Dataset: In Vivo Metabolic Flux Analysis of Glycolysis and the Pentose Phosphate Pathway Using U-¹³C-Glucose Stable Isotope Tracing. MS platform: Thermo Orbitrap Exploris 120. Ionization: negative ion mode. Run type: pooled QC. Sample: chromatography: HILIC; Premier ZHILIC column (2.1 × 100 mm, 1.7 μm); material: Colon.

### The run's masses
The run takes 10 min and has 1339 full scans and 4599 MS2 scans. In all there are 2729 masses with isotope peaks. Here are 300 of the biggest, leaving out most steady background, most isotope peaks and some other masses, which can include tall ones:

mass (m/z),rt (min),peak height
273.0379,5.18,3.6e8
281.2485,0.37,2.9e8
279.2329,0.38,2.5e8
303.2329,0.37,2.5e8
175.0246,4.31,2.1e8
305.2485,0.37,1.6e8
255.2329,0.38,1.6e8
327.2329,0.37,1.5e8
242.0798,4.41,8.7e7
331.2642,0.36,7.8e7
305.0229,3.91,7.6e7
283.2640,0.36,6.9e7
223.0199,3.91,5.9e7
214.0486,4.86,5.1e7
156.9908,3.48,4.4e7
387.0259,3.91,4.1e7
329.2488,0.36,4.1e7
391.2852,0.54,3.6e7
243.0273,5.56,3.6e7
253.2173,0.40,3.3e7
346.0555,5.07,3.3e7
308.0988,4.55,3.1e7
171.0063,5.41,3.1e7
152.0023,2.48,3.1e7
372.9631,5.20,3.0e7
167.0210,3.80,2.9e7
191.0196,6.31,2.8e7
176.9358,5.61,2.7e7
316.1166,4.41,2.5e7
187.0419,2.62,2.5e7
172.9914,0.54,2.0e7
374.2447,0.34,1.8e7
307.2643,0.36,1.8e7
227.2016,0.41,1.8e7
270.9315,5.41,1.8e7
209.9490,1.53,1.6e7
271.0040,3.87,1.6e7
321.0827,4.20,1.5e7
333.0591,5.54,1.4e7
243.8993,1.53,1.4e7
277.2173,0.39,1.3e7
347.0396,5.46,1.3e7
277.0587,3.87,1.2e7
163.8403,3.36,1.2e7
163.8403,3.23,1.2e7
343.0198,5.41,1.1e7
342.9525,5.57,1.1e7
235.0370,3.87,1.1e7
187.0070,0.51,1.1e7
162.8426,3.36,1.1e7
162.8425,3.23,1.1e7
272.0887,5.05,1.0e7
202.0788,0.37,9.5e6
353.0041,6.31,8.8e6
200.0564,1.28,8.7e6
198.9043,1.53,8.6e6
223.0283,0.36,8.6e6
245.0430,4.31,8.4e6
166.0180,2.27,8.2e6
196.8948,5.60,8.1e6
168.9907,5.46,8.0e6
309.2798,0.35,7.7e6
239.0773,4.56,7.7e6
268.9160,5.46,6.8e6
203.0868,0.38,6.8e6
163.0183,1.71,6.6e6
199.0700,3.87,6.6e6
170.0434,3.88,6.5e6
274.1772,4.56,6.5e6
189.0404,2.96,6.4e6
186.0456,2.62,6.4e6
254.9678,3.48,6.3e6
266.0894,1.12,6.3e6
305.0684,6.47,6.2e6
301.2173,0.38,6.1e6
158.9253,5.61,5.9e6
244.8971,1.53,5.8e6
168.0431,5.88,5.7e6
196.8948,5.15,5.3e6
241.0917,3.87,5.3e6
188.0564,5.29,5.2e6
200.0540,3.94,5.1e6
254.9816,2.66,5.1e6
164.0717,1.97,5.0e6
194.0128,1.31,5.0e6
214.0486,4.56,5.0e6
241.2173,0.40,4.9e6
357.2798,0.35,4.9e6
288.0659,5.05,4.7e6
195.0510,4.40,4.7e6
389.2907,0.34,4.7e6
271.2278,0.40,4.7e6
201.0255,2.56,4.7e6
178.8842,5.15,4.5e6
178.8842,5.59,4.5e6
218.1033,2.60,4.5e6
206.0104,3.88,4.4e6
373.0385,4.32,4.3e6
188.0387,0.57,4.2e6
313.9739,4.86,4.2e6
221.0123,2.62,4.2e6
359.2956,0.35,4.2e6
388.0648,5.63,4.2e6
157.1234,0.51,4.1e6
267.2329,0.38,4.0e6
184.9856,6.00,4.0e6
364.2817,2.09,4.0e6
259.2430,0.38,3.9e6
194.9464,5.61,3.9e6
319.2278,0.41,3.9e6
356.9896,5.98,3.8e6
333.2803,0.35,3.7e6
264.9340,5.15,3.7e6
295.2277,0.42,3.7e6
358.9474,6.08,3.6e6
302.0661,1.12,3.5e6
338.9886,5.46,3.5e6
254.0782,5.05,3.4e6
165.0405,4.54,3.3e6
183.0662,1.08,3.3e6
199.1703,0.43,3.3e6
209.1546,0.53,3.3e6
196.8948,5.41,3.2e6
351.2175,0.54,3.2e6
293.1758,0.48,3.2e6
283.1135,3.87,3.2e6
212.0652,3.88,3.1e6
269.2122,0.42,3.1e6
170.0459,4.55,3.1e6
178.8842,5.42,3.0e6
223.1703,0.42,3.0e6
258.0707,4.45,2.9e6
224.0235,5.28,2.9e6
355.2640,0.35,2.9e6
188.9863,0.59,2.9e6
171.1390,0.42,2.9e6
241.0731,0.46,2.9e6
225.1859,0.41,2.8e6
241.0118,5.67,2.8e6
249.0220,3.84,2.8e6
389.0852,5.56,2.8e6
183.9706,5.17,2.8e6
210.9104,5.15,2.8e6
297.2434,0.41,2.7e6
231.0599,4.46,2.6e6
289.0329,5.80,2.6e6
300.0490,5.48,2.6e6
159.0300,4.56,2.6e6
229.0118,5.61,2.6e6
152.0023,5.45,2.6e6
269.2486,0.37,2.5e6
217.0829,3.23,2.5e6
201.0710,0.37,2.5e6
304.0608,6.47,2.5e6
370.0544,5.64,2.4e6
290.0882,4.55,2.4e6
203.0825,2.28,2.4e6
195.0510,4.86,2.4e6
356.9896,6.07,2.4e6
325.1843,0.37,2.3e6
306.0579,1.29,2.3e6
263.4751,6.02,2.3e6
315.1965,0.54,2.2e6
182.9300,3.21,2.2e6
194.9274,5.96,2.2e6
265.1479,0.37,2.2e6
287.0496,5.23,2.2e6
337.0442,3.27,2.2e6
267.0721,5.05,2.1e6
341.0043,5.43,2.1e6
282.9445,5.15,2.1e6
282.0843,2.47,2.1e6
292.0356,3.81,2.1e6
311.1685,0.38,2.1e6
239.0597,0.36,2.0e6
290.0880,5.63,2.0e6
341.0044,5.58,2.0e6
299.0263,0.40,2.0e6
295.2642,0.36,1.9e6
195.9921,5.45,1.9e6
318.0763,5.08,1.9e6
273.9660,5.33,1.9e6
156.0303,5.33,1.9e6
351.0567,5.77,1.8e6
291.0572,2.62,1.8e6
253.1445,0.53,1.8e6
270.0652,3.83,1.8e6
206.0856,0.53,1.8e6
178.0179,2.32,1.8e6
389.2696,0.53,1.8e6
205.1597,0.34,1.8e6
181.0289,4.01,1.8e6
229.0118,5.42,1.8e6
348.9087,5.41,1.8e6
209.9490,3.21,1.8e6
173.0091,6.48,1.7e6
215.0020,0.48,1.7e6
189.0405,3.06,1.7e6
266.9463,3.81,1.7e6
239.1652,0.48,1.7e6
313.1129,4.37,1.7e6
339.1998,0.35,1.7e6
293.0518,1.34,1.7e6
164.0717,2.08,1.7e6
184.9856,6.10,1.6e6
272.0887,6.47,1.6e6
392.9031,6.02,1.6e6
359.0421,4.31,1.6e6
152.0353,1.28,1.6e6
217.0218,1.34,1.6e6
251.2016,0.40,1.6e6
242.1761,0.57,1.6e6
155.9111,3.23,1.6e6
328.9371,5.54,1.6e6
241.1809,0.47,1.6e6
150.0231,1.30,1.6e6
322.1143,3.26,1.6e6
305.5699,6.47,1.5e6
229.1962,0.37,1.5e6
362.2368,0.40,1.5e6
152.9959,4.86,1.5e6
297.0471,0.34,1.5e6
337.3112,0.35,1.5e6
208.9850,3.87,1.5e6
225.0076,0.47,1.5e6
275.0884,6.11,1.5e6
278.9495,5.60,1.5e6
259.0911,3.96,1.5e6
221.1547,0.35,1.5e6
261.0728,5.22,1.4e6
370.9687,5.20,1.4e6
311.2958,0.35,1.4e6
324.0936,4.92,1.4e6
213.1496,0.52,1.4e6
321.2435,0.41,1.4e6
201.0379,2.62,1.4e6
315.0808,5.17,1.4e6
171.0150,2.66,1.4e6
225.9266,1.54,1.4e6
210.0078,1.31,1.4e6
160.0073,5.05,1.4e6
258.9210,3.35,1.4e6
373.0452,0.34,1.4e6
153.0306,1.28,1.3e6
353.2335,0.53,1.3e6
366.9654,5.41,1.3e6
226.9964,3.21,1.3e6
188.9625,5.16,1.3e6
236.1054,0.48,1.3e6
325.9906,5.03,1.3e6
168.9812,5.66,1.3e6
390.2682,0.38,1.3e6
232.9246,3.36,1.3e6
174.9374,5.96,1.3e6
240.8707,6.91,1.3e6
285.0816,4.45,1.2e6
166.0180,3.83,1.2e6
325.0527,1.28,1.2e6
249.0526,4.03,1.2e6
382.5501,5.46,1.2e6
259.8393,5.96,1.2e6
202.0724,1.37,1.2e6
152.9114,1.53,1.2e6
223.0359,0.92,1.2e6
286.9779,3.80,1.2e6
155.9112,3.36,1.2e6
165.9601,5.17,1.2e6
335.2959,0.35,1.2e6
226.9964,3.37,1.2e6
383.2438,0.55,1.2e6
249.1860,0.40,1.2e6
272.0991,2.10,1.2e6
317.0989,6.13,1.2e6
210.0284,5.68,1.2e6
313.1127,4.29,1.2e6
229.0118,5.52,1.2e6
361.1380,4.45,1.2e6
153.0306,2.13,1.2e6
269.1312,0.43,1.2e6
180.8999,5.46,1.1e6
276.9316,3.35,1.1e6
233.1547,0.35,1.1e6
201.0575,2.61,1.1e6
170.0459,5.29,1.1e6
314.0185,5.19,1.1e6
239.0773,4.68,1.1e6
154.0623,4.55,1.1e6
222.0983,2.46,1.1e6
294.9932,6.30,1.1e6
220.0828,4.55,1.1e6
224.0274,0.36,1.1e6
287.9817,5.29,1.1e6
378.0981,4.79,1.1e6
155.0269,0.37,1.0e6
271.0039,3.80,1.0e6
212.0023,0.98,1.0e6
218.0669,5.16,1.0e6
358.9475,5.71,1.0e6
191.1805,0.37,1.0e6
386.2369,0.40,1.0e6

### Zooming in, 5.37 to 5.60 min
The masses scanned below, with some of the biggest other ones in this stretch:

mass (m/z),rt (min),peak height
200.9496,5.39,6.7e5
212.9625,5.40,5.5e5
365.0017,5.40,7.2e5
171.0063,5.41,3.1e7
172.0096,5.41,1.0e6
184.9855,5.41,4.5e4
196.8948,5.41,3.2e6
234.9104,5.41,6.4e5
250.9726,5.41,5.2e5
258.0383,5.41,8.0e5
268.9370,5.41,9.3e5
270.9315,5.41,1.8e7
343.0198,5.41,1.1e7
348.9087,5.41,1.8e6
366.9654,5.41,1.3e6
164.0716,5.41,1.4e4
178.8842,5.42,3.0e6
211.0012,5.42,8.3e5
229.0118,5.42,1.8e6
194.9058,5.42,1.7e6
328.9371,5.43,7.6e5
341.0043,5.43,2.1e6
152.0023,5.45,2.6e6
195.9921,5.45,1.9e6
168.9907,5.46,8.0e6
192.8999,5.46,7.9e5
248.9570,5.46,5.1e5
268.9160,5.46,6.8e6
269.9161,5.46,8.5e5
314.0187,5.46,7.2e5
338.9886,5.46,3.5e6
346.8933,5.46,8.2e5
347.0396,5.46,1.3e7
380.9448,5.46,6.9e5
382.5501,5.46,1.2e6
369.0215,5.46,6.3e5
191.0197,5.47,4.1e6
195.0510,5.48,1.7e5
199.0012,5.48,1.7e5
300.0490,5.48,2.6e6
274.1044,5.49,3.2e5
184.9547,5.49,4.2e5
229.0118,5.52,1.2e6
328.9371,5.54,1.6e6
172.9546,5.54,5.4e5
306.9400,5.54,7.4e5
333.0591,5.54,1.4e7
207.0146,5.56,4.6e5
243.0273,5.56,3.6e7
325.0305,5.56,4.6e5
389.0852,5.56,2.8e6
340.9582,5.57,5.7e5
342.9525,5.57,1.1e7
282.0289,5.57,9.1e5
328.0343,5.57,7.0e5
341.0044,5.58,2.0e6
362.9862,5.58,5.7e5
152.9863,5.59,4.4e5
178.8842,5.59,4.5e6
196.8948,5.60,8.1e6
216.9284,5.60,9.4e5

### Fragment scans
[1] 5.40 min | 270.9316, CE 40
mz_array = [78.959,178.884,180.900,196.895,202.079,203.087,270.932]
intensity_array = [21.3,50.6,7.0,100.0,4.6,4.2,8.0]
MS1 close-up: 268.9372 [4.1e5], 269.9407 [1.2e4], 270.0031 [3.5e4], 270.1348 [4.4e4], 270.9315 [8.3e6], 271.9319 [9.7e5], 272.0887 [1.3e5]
Reads as inorganic or metal-containing ion.

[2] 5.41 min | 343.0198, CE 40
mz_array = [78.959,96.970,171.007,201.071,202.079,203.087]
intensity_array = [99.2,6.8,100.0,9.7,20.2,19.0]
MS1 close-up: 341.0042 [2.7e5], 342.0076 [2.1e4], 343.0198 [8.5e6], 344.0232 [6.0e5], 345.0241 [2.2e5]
Tentative composition C6H17O12P2-.

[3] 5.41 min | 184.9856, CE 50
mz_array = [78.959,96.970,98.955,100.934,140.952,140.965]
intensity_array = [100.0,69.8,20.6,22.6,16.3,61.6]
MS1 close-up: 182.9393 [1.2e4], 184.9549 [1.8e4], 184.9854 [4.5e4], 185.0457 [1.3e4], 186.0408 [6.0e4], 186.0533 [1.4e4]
Ion C3H6O7P-, likely [M-H]- of C3H7O7P; structure open.

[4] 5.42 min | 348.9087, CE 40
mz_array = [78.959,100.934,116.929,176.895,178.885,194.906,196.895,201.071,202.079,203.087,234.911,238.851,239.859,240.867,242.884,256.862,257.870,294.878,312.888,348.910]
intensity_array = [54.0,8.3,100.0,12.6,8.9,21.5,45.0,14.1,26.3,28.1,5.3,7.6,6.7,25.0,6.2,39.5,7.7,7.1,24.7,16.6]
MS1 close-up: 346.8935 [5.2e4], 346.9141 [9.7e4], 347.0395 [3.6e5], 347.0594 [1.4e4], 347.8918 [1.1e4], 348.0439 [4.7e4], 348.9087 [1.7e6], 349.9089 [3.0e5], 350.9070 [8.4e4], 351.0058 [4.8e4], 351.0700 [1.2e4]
Reads as inorganic or metal-containing ion.

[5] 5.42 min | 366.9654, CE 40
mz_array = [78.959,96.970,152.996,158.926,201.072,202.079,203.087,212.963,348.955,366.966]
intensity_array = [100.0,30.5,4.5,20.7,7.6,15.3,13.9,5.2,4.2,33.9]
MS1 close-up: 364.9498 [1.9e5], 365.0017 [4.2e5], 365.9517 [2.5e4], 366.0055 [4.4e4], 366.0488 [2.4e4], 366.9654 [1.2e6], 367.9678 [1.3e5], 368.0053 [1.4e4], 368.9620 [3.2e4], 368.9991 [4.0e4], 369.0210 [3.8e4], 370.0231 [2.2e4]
Reads as inorganic or metal-containing ion.

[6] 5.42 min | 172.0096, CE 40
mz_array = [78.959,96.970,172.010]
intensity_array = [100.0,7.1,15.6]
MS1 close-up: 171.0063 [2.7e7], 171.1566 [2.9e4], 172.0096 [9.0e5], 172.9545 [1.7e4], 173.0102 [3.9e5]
Ion C3H8O6P-, likely [M-H]- of C3H9O6P; structure open. What was isolated is the M+1 isotope of that ion.

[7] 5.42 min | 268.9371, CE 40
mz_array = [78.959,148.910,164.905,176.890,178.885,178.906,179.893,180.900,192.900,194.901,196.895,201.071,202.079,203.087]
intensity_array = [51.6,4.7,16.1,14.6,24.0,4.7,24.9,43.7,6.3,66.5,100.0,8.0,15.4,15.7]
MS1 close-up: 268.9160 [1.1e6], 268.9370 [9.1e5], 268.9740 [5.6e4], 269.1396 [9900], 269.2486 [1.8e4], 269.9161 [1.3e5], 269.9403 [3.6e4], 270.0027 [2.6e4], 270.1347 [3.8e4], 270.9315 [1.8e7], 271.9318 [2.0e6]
Reads as inorganic or metal-containing ion. The spectrum may be mixed.

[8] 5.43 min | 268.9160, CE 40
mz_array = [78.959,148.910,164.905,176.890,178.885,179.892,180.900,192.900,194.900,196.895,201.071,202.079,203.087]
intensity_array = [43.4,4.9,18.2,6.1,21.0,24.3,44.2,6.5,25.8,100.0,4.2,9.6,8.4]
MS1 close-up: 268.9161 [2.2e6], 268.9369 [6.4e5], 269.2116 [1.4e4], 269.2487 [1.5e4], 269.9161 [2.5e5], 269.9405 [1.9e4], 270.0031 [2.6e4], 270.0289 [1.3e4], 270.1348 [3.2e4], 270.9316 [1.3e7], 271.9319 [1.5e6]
Reads as inorganic or metal-containing ion.

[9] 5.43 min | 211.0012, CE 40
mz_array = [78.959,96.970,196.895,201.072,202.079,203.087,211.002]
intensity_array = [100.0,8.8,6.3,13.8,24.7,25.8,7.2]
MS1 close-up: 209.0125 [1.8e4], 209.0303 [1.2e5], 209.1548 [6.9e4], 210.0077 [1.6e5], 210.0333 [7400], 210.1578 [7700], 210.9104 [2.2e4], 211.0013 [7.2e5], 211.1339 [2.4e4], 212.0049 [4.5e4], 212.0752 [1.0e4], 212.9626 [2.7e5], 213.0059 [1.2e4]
Ion C5H8O7P-, likely [M-H]- of C5H9O7P; structure open.
Structure candidates for C5H9O7P [M-H]-, most likely first: O=P1(O)OC2OCC(O)C(O)C2O1: 0.30 | O=P1(O)OC2OC(CO)C(O)C2O1: 0.17 | O=P1(O)OCC2OC(O1)C(O)C2O: 0.07 | other: 0.46

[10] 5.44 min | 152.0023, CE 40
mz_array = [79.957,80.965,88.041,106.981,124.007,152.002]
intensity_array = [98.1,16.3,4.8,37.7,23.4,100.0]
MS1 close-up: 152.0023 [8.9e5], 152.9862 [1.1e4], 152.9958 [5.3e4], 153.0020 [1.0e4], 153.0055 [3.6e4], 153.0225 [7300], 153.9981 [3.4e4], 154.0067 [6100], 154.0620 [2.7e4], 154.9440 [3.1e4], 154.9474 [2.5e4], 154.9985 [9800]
Composition C3H6NO4S-; not identified further.

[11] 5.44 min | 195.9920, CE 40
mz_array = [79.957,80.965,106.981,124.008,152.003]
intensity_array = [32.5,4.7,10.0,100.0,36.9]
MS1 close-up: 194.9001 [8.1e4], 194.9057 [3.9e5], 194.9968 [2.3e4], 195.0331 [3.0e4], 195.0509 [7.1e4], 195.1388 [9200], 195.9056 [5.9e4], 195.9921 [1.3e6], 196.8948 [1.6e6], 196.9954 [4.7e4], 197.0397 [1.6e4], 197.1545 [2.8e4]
Ion C4H6NO6S-, likely [M-H]- of C4H7NO6S; structure open.
Structure candidates for C4H7NO6S [M-H]-, most likely first: O=C(O)C(=O)NCCS(=O)(=O)O (in silico): 0.22 | other: 0.78

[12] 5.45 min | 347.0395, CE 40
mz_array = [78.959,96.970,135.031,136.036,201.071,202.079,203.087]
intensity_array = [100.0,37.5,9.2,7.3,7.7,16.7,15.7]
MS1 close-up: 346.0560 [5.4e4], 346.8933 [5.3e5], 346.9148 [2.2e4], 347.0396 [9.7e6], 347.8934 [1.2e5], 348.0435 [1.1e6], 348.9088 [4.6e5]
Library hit: Inosine-5'-monophosphate; C10H13N4O8P; [M-H]-; O=c1[nH]cnc2c1ncn2C1OC(COP(=O)(O)O)C(O)C1O.

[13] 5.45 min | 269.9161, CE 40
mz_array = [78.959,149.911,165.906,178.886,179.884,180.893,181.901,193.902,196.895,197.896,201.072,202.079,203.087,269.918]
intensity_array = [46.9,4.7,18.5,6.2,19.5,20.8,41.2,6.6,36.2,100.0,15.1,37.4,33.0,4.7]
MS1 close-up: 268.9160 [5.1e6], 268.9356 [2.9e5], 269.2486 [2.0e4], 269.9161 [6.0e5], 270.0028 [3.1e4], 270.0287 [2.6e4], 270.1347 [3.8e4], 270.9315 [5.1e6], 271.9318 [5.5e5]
Reads as inorganic or metal-containing ion.

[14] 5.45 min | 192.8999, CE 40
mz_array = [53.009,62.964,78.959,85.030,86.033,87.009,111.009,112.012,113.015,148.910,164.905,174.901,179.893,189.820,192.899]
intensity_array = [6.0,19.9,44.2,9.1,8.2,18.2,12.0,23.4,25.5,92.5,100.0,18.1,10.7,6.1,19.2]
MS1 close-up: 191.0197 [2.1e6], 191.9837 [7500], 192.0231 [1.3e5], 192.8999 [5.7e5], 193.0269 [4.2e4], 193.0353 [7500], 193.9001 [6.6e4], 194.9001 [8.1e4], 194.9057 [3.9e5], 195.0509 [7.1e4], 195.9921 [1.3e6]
Reads as inorganic or metal-containing ion.

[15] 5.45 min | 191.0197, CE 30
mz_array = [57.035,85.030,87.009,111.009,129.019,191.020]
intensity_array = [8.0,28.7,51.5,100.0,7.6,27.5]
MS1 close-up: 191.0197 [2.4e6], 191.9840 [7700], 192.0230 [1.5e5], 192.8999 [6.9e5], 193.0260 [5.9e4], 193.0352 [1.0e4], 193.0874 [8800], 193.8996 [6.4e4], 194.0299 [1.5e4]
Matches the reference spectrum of Citric acid. Formula C6H8O7, ion [M-H]-, structure OC(=O)CC(O)(CC(=O)O)C(=O)O.

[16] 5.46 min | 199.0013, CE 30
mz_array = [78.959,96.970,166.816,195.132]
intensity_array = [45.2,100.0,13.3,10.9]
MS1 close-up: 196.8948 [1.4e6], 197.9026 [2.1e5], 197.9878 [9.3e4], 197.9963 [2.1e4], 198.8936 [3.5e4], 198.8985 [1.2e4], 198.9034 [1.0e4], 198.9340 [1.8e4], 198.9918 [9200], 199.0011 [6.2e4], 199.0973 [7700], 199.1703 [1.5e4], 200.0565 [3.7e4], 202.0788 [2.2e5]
Composition C4H8O7P-; not identified further.

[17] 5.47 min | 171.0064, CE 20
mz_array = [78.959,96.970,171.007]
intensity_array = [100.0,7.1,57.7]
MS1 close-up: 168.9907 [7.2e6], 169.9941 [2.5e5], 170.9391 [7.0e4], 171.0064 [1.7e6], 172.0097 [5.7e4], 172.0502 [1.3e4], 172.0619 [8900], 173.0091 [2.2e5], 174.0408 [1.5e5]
Composition C3H8O6P-; not identified further.

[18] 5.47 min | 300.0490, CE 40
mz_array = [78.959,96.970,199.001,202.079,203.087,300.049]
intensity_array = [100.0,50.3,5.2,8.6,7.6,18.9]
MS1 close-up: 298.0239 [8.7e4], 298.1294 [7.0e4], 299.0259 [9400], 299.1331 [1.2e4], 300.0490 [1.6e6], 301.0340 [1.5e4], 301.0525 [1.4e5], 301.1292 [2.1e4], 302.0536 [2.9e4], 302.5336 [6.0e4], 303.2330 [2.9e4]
Tentatively N-Acetyl-D-Glucosamine 6-Phosphate, CC(=O)NC1C(O)OC(COP(=O)(O)O)C(O)C1O (C8H16NO9P, [M-H]-).
Structure candidates for C8H16NO9P [M-H]-, most likely first: N-Acetyl-D-Glucosamine 6-Phosphate, CC(=O)NC1C(O)OC(COP(=O)(O)O)C(O)C1O: 0.61 | CC(=O)NC(C=O)C(O)C(O)C(O)COP(=O)(O)O: 0.07 | other: 0.32

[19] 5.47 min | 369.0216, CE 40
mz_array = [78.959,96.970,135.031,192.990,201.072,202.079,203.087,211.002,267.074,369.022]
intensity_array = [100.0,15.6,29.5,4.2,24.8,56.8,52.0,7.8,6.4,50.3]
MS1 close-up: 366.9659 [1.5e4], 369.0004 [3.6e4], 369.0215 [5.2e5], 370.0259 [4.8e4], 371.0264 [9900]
Comes out with scan 12, and the two masses fit one molecule, C10H13N4O8P, as [M-H]- there and [M+Na-2H]- here. [M+Na-2H]- of C10H13N4O8P; a weak lead is Inosine-5'-monophosphate, O=c1nc[nH]c2c1ncn2C1OC(COP(=O)(O)O)C(O)C1O or something close to it. Class: Purine nucleotides. Another ion of the same compound would help confirm this.

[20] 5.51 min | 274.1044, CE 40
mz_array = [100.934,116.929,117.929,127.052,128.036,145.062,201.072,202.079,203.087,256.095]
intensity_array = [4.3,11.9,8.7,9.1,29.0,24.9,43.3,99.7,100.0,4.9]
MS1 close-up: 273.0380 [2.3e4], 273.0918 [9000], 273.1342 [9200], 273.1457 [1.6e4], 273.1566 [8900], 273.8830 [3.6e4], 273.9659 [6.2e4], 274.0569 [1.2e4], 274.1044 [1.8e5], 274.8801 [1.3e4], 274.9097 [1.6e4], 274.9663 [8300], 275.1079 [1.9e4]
Tentative composition C10H16N3O6-. Another ion of the same compound would help confirm this. Some main peaks are unassigned, so the spectrum may be mixed.

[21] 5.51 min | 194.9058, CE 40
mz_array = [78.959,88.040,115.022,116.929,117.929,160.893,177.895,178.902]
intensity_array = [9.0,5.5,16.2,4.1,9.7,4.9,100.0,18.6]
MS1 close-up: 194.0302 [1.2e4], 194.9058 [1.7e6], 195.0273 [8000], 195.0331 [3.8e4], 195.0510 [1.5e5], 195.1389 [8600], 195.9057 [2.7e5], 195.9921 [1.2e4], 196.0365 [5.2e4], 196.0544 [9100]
Reads as inorganic or metal-containing ion.

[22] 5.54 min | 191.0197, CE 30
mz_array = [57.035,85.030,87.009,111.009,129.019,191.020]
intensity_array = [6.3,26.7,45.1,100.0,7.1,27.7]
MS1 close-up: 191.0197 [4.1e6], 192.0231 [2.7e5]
C6H8O7, seen as [M-H]-. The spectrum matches Citric acid, O=C(O)CC(O)(CC(=O)O)C(=O)O (MSI level 2).

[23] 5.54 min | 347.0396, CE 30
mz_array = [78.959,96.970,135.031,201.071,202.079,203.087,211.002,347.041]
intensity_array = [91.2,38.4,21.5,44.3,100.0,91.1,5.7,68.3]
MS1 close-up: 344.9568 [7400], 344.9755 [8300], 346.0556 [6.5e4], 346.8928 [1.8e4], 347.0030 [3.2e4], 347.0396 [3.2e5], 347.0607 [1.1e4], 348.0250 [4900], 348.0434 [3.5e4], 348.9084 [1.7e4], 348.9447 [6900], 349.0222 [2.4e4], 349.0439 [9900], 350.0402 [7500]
Tentatively Inosine-5'-monophosphate, O=c1nc[nH]c2c1ncn2C1OC(COP(=O)(O)O)C(O)C1O (C10H13N4O8P, [M-H]-). Some main peaks are unassigned, so the spectrum may be mixed.

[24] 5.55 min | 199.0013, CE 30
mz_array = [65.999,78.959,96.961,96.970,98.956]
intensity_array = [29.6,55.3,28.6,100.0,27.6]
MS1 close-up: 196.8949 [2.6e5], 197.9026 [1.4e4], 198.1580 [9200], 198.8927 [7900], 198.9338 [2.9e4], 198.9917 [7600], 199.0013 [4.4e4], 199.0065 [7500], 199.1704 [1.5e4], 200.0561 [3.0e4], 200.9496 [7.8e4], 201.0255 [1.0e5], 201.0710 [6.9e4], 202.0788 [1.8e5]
Composition C4H8O7P-; not identified further.

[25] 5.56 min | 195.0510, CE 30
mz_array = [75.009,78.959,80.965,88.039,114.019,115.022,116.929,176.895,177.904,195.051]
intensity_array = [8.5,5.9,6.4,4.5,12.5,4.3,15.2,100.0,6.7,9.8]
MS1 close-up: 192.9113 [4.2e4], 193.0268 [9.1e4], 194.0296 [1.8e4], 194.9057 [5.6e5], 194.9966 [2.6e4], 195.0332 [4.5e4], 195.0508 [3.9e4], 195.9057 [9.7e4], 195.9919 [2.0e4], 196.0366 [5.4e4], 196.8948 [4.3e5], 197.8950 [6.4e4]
Tentative composition C6H11O7-. The spectrum may be mixed.

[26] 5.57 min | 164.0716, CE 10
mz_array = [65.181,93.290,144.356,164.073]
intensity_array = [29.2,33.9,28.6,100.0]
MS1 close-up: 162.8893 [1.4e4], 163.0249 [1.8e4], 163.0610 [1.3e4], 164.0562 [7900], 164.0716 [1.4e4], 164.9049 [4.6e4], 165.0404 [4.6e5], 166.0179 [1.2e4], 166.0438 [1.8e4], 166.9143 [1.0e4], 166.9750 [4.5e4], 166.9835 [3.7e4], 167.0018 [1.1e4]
Composition C9H10NO2-; not identified further. A better scan would help confirm this.

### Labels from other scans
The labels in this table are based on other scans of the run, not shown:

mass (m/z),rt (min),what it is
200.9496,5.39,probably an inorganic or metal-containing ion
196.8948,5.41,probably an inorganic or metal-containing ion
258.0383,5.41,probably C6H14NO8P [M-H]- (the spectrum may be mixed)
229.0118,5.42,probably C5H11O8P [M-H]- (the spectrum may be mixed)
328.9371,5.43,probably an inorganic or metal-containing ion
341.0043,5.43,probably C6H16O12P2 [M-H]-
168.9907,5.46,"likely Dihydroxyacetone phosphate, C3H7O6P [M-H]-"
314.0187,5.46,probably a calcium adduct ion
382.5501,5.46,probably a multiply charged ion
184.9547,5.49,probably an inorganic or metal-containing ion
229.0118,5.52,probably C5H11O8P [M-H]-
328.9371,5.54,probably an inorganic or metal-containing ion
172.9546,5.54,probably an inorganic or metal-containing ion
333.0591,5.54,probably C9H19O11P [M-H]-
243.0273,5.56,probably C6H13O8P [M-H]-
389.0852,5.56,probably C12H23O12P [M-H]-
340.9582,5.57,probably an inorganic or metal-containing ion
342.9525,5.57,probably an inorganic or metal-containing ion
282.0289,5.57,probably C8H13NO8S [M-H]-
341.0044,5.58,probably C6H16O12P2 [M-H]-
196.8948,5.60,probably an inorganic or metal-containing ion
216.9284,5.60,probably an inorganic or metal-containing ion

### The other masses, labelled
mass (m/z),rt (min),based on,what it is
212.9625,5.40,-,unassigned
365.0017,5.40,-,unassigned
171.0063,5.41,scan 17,C3H8O6P-
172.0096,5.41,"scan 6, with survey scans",probably an isotope peak of 171.0063
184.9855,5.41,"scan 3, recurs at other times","probably C3H7O7P [M-H]- (perhaps background, or a peak's tail)"
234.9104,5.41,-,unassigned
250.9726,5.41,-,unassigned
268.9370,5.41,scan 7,probably an inorganic or metal-containing ion
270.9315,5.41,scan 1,probably an inorganic or metal-containing ion
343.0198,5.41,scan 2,tentatively C6H17O12P2-
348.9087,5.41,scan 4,probably an inorganic or metal-containing ion
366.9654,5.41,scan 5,probably an inorganic or metal-containing ion
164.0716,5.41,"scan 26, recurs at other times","probably C9H10NO2- (perhaps background, or a peak's tail)"
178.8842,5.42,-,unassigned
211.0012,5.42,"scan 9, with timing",probably [M-H-H2O]- of the molecule that gives 229.0118 (C5H11O8P)
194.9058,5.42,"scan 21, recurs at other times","probably an inorganic or metal-containing ion (perhaps background, or a peak's tail)"
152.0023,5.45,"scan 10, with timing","C3H6NO4S-, probably an in-source fragment of the molecule that gives 195.9921 (C4H7NO6S)"
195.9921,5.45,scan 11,probably C4H7NO6S [M-H]-
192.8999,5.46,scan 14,probably an inorganic or metal-containing ion
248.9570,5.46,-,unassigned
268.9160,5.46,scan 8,probably an inorganic or metal-containing ion
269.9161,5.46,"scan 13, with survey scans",probably an isotope peak of 268.9160
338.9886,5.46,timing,probably [2M-H]- of the molecule that gives 168.9907 (likely Dihydroxyacetone phosphate)
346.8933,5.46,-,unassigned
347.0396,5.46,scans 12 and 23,"putatively Inosine-5'-monophosphate, C10H13N4O8P [M-H]-"
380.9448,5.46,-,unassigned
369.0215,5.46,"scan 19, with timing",probably [M+Na-2H]- of the molecule that gives 347.0396 (putatively Inosine-5'-monophosphate)
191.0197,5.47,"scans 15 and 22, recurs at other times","putatively Citric acid, C6H8O7 [M-H]- (perhaps background, or a peak's tail)"
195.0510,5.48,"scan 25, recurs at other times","tentatively C6H11O7- (the spectrum may be mixed) (perhaps background, or a peak's tail)"
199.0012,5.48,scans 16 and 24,C4H8O7P-
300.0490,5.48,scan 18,"tentatively N-Acetyl-D-Glucosamine 6-Phosphate, C8H16NO9P [M-H]-"
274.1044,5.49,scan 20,tentatively C10H16N3O6- (the spectrum may be mixed)
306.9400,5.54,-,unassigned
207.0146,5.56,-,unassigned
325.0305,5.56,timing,probably [M-H+CH3COONa]- of the molecule that gives 243.0273 (C6H13O8P)
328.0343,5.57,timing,probably [M+HCOO]- of the molecule that gives 282.0289 (C8H13NO8S)
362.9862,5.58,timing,probably [M+Na-2H]- of the molecule that gives 341.0044 (C6H16O12P2)
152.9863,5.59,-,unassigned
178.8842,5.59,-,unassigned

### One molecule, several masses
- At 5.42 min, 2 masses probably come from one molecule, C5H11O8P: 229.0118 [M-H]- and 211.0012 [M-H-H2O]-.
- At 5.45 min, 2 masses probably come from one molecule, C4H7NO6S: 195.9921 [M-H]- and 152.0023 fragment.
- At 5.46 min, 2 masses probably come from one molecule, putatively Inosine-5'-monophosphate (C10H13N4O8P): 347.0396 [M-H]- and 369.0215 [M+Na-2H]-.
- At 5.46 min, 2 masses probably come from one molecule, likely Dihydroxyacetone phosphate (C3H7O6P): 168.9907 [M-H]- and 338.9886 [2M-H]-.
- At 5.56 min, 2 masses probably come from one molecule, C6H13O8P: 243.0273 [M-H]- and 325.0305 [M-H+CH3COONa]-.
- At 5.57 min, 2 masses probably come from one molecule, C8H13NO8S: 282.0289 [M-H]- and 328.0343 [M+HCOO]-.
- At 5.58 min, 2 masses probably come from one molecule, C6H16O12P2: 341.0044 [M-H]- and 362.9862 [M+Na-2H]-.